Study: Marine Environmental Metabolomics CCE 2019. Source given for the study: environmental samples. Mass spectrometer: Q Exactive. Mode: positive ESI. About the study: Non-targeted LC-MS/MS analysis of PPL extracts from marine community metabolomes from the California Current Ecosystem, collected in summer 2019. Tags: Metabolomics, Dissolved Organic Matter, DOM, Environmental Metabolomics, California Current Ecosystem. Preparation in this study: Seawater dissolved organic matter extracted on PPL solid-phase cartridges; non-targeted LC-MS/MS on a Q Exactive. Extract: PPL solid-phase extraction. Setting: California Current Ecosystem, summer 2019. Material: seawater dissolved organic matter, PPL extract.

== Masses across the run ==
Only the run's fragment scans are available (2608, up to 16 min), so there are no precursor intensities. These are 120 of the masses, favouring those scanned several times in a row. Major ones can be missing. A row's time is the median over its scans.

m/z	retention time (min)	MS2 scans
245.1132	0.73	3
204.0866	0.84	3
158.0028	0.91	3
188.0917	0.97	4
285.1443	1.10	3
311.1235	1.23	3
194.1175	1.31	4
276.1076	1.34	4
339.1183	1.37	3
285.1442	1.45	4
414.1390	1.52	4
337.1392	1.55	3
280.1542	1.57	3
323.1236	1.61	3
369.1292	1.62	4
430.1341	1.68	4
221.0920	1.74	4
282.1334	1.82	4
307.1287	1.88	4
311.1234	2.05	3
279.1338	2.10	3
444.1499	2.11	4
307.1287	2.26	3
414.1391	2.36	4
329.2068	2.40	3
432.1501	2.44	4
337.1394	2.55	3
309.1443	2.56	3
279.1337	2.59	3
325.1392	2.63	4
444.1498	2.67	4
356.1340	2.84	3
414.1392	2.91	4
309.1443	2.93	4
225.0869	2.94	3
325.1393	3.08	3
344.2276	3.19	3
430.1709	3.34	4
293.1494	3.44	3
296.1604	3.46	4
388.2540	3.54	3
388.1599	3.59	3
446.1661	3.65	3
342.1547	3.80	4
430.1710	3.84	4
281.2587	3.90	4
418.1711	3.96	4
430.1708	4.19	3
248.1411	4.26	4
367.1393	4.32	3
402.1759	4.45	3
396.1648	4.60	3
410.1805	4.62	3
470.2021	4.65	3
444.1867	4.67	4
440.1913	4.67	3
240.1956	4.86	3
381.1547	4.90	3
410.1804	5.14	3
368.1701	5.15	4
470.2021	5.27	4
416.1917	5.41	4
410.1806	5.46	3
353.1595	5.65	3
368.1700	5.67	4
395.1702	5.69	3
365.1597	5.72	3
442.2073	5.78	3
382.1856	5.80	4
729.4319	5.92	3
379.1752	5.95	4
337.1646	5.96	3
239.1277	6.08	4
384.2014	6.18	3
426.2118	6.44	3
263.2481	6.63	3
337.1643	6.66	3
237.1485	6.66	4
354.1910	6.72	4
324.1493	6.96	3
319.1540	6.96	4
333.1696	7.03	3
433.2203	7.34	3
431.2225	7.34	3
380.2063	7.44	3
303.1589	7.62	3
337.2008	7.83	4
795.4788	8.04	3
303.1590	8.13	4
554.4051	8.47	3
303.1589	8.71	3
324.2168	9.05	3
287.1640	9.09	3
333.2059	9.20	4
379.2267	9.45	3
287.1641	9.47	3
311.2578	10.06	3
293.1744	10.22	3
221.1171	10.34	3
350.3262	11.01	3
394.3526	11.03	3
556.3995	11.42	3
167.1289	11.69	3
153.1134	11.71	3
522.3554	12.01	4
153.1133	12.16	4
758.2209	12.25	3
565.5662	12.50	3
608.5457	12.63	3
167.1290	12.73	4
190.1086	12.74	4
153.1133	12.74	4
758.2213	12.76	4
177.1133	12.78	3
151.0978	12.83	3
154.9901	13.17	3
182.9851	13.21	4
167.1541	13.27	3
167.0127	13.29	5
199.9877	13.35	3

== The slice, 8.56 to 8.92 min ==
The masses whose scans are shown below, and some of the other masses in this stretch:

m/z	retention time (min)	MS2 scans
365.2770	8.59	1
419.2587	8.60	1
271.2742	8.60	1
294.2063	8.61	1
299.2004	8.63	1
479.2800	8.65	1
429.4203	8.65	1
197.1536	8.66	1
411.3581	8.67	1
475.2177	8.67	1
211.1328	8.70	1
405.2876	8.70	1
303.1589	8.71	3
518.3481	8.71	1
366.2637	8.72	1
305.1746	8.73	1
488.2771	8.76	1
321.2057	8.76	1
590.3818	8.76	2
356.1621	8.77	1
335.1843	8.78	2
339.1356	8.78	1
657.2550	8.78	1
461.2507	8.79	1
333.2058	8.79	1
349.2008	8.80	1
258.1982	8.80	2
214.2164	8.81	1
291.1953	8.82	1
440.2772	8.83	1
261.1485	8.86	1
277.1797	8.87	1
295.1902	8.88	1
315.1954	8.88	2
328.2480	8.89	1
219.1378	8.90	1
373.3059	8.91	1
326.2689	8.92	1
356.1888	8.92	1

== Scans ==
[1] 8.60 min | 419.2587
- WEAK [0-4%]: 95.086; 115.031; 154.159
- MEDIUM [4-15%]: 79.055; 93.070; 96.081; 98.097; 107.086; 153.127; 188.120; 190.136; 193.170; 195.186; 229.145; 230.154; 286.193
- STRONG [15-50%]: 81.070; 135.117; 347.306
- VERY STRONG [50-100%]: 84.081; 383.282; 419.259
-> By mass alone: 135.117 C10H15+, 98.097 C6H12N+, 93.070 C7H9+, 84.081 C5H10N+, 81.070 C6H9+.

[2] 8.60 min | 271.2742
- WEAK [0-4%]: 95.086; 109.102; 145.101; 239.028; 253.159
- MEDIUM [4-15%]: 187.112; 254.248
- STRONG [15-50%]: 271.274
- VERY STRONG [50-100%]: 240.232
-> Neutral losses: NH3 to 254.248, CH5N to 240.232. Assigned ions: 254.248 C16H32NO+, 240.232 C15H30NO+. [M+H]+ of C16H34N2O; a weak lead is N-[3-(methylamino)propyl]dodecanamide, CCCCCCCCCCCC(=O)NCCCNC or something close to it.

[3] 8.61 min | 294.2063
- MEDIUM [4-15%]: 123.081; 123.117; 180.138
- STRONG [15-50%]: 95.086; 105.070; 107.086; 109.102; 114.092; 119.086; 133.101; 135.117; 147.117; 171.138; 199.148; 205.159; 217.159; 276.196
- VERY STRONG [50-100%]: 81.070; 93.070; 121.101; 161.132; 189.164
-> Fragment formulas: 189.164 C14H21+, 161.132 C12H17+, 93.070 C7H9+, 81.070 C6H9+. The ion is C17H28NO3+. Class: Prenol lipids.

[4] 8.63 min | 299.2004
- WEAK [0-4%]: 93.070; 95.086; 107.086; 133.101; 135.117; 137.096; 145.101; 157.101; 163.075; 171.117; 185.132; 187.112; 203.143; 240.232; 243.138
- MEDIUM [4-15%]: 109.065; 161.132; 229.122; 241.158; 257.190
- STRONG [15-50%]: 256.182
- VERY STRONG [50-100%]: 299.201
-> Peaks explained: 257.190 C18H25O+, 241.158 C17H21O+, 229.122 C15H17O2+. The ion is C20H27O2+.

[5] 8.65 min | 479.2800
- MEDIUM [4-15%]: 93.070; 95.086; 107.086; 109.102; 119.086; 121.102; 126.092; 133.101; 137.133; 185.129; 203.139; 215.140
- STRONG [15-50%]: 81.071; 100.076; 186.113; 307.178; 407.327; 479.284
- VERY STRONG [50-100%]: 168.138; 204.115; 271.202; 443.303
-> By mass alone: 168.138 C10H18NO+, 137.133 C10H17+, 100.076 C5H10NO+, 95.086 C7H11+, 81.071 C6H9+.

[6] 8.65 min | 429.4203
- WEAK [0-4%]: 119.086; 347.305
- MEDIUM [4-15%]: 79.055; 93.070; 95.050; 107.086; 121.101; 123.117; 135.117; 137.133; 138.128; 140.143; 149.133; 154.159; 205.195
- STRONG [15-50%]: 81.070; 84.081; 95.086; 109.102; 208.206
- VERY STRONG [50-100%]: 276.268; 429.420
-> Assigned product ions: 276.268 C19H34N+, 208.206 C14H26N+, 95.086 C7H11+, 81.070 C6H9+. [M+H]+ of C29H52N2; a weak lead is CC(C)=CCNCCCCN(CC=C(C)C)CC1C(C)=CCC2C(C)(C)CCCC12C or something close to it.
Candidates for C29H52N2 [M+H]+, with the chance of each: CC(C)=CCNCCCCN(CC=C(C)C)CC1C(C)=CCC2C(C)(C)CCCC12C: 0.19; CC(C)=CCCC(C)=CCCC(C)=CCNCCCCNCC=C(C)CCC=C(C)C (in silico): 0.10; something else: 0.71

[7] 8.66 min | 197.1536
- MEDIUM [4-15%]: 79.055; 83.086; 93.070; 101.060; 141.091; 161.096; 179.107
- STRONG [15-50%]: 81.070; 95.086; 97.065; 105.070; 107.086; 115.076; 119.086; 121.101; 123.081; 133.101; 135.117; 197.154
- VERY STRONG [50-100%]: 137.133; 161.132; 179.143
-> Assigned ions: 179.143 C12H19O+, 161.132 C12H17+, 137.133 C10H17+. The ion is C12H21O2+.

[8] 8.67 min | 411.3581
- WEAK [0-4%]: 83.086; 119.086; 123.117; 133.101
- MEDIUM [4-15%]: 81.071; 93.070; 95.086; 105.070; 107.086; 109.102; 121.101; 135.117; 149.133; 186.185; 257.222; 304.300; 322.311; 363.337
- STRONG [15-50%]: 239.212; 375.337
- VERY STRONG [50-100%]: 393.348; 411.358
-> Fragment formulas: 393.348 C24H45N2O2+, 239.212 C14H27N2O+. The ion is C24H47N2O3+.

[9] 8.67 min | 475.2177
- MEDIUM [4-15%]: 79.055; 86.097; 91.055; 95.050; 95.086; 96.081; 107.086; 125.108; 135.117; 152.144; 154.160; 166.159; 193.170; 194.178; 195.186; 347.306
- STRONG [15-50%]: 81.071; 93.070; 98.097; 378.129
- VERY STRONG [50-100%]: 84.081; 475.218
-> By mass alone: 135.117 C10H15+, 98.097 C6H12N+, 93.070 C7H9+, 84.081 C5H10N+, 81.071 C6H9+.

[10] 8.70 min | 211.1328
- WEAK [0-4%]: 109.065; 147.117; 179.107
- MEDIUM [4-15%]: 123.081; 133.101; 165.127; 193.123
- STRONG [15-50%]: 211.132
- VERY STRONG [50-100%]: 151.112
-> Assigned product ions: 165.127 C11H17O+, 151.112 C10H15O+. Likely formula C12H18O3 ([M+H]+, ion C12H19O3+).
Candidates for C12H18O3 [M+H]+, with the chance of each: Jasmonic acid, CCC=CCC1C(=O)CCC1CC(=O)O: 0.21; CCCc1oc(CCC(=O)O)c(C)c1C (in silico): 0.09; something else: 0.70

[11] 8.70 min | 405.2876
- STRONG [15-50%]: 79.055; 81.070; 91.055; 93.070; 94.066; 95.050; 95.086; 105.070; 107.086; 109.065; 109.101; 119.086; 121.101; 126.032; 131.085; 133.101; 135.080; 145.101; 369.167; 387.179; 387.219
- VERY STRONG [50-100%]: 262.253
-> By mass alone: 119.086 C9H11+, 107.086 C8H11+, 94.066 C6H8N+, 93.070 C7H9+, 81.070 C6H9+.

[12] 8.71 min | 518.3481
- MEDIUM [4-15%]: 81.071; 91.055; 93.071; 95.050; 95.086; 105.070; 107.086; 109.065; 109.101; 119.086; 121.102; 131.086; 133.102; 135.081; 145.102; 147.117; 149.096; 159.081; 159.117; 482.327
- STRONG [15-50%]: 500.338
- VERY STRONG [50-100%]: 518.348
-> Peaks explained: 500.338 C30H46NO5+, 107.086 C8H11+. The ion is C30H48NO6+.

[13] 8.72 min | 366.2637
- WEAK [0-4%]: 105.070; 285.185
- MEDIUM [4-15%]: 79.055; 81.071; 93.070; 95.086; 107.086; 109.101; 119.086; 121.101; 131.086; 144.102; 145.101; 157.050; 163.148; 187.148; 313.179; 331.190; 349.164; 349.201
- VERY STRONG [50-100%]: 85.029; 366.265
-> The ion is C21H36NO4+. Class: Fatty Acyls.

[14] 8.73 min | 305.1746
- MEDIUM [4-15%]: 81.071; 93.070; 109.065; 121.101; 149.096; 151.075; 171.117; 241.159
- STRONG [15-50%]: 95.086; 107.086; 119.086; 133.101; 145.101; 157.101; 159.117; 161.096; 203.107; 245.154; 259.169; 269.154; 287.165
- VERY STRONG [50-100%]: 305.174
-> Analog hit: parthenolide | C=C1C(=O)OC2C1CCC(C)=CCCC1(C)OC21 | [M+H]+ | delta +56.0262 | +C3H4O. (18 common, 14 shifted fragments) Formula C18H24O4, [M+H]+. The formula is firmer than the structure.

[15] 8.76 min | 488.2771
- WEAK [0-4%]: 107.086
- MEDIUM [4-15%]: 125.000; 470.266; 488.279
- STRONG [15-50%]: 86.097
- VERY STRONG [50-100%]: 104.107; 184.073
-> Peaks explained: 184.073 C5H15NO4P+, 104.107 C5H14NO+, 86.097 C5H12N+. Fragments are those of a lysophosphatidylcholine. Mass fits LPC 16:4, C24H42NO7P, as [M+H]+. Double-bond position and branching are not determined.

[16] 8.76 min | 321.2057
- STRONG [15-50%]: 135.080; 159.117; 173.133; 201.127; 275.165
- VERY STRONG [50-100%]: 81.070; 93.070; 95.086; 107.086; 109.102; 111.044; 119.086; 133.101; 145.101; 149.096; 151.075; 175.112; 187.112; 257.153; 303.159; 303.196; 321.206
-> Neutral losses: H2O to 303.196, C2H6O to 275.165. Peaks explained: 303.196 C19H27O3+, 95.086 C7H11+. Likely formula C19H28O4 ([M+H]+, ion C19H29O4+).

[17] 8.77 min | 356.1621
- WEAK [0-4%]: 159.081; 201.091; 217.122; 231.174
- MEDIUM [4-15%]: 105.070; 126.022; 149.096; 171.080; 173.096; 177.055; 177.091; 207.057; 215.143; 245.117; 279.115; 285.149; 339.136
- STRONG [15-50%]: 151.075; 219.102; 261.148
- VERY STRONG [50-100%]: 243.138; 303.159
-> Assigned ions: 261.148 C16H21O3+, 243.138 C16H19O2+, 219.102 C13H15O3+, 151.075 C9H11O2+. Best ion formula, uncertain: C18H27ClNO4+.

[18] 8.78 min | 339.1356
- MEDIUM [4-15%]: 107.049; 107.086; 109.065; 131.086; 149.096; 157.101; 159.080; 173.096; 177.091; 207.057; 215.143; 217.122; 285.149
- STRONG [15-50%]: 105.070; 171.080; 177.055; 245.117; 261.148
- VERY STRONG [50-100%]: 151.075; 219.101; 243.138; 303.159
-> Neutral losses: HCl to 303.159. Best ion formula, uncertain: C18H24ClO4+. This ion alone may not settle the call.

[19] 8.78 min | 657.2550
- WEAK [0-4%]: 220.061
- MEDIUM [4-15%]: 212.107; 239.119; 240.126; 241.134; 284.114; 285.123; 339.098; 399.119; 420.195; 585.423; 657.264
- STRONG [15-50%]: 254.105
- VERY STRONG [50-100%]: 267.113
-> Peaks explained: 339.098 C18H15N2O5+, 267.113 C16H15N2O2+, 212.107 C14H14NO+. Likely formula C35H36N4O9 ([M+H]+, ion C35H37N4O9+).

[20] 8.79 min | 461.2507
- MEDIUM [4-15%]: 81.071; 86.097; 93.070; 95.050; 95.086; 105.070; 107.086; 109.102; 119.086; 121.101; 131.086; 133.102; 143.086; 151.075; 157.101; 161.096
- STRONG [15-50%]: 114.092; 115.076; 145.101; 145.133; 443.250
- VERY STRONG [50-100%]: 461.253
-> By mass alone: 145.133 C7H17N2O+, 115.076 C6H11O2+, 114.092 C6H12NO+, 107.086 C8H11+, 93.070 C7H9+.

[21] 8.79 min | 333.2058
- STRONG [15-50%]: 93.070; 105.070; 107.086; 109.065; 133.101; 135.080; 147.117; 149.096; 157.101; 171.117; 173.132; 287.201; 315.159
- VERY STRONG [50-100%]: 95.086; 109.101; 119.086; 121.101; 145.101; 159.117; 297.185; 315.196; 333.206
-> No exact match. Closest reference: 12,15-dihydroxy-7-methyl-8-oxabicyclo[11.3.0]hexadeca-2,10-dien-9-one, CC1CCCC=CC2CC(O)CC2C(O)C=CC(=O)O1 ([M+H-H2O]+ 263.1642), shifted by +70.0419 (+C4H6O). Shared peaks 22, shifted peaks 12. Ion formula C20H29O4+. The formula is firmer than the structure.

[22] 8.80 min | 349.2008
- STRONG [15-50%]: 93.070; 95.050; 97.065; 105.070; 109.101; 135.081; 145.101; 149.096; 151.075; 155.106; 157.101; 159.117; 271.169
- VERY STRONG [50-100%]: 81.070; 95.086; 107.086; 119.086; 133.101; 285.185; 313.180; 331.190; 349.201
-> Assigned product ions: 331.190 C20H27O4+, 313.180 C20H25O3+, 285.185 C19H25O2+, 107.086 C8H11+, 95.086 C7H11+, 81.070 C6H9+. The ion is C20H29O5+.

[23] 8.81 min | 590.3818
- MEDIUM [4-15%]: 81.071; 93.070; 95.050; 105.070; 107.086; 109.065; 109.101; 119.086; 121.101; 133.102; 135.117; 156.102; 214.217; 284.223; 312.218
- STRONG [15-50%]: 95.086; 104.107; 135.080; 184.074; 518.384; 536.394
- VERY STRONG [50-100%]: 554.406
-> Best ion formula, uncertain: C30H57NO8P+. The call may need more than this one scan.

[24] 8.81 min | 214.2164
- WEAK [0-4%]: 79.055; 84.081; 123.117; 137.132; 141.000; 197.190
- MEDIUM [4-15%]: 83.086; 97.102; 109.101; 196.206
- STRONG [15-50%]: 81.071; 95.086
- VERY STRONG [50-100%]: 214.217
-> Peaks explained: 196.206 C13H26N+, 109.101 C8H13+, 97.102 C7H13+, 95.086 C7H11+, 83.086 C6H11+, 81.071 C6H9+. Likely formula C13H27NO ([M+H]+, ion C13H28NO+).
Candidates for C13H27NO [M+H]+, with the chance of each: 2-aminotridec-4-en-1-ol, CCCCCCCCC=CCC(N)CO: 0.23; 13-aminotridecan-2-one, CC(=O)CCCCCCCCCCCN: 0.13; 11-(oxiran-2-yl)undecan-1-amine, NCCCCCCCCCCCC1CO1: 0.08; something else: 0.56

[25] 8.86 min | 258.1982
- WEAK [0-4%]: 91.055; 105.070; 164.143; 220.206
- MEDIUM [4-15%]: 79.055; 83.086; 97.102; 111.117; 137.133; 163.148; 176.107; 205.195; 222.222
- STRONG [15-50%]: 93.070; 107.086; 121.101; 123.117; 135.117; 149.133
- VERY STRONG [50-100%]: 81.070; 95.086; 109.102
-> Neutral losses: HCl to 222.222. By mass alone: 149.133 C11H17+, 135.117 C10H15+, 109.102 C8H13+, 95.086 C7H11+, 81.070 C6H9+.

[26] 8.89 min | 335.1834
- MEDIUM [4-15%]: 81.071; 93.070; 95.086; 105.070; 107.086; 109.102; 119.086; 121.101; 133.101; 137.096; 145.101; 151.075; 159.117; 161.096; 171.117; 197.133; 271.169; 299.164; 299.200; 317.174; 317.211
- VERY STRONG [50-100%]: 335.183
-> Neutral losses: H2O to 317.174, 2 H2O to 299.164, CH2O2 + H2O to 271.169. Best ion formula, uncertain: C17H28NaO5+. This ion alone may not settle the call.

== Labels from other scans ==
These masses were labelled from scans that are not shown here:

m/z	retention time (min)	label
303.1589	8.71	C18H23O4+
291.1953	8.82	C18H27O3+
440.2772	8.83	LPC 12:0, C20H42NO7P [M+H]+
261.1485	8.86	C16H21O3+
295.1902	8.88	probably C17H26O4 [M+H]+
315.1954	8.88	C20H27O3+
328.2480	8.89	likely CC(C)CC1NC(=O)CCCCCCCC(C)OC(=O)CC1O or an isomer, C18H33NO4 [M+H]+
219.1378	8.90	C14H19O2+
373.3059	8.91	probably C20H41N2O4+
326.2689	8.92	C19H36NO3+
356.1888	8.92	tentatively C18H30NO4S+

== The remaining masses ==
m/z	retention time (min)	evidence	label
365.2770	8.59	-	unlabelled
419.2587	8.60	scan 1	unlabelled
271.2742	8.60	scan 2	tentatively N-[3-(methylamino)propyl]dodecanamide or an isomer, C16H34N2O [M+H]+, usually a lab contaminant
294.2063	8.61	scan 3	C17H28NO3+
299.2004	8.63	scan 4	C20H27O2+
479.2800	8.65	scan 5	unlabelled
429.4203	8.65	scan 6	tentatively CC(C)=CCNCCCCN(CC=C(C)C)CC1C(C)=CCC2C(C)(C)CCCC12C or an isomer, C29H52N2 [M+H]+
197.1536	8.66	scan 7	C12H21O2+
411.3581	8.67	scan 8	C24H47N2O3+
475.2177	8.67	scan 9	unlabelled
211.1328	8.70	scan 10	probably C12H18O3 [M+H]+
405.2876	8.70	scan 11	unlabelled
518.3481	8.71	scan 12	C30H48NO6+
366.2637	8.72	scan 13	C21H36NO4+
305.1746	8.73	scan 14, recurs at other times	probably C18H24O4 [M+H]+ (perhaps background, or a peak's tail)
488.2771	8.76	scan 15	LPC 16:4, C24H42NO7P [M+H]+
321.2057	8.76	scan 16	probably C19H28O4 [M+H]+
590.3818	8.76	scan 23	tentatively C30H57NO8P+
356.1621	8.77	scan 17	tentatively C18H27ClNO4+
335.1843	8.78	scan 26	tentatively C17H28NaO5+
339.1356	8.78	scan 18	tentatively C18H24ClO4+
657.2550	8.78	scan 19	probably C35H36N4O9 [M+H]+
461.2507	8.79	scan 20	unlabelled
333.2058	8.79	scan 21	C20H29O4+
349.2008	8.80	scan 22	C20H29O5+
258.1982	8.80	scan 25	unlabelled
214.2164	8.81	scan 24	probably C13H27NO [M+H]+
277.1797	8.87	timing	probably [M+H-H2O]+ of the molecule that gives 295.1902 (C17H26O4)

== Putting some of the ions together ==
- At 8.88 min, 2 masses probably come from one molecule, C17H26O4: 295.1902 [M+H]+ and 277.1797 [M+H-H2O]+.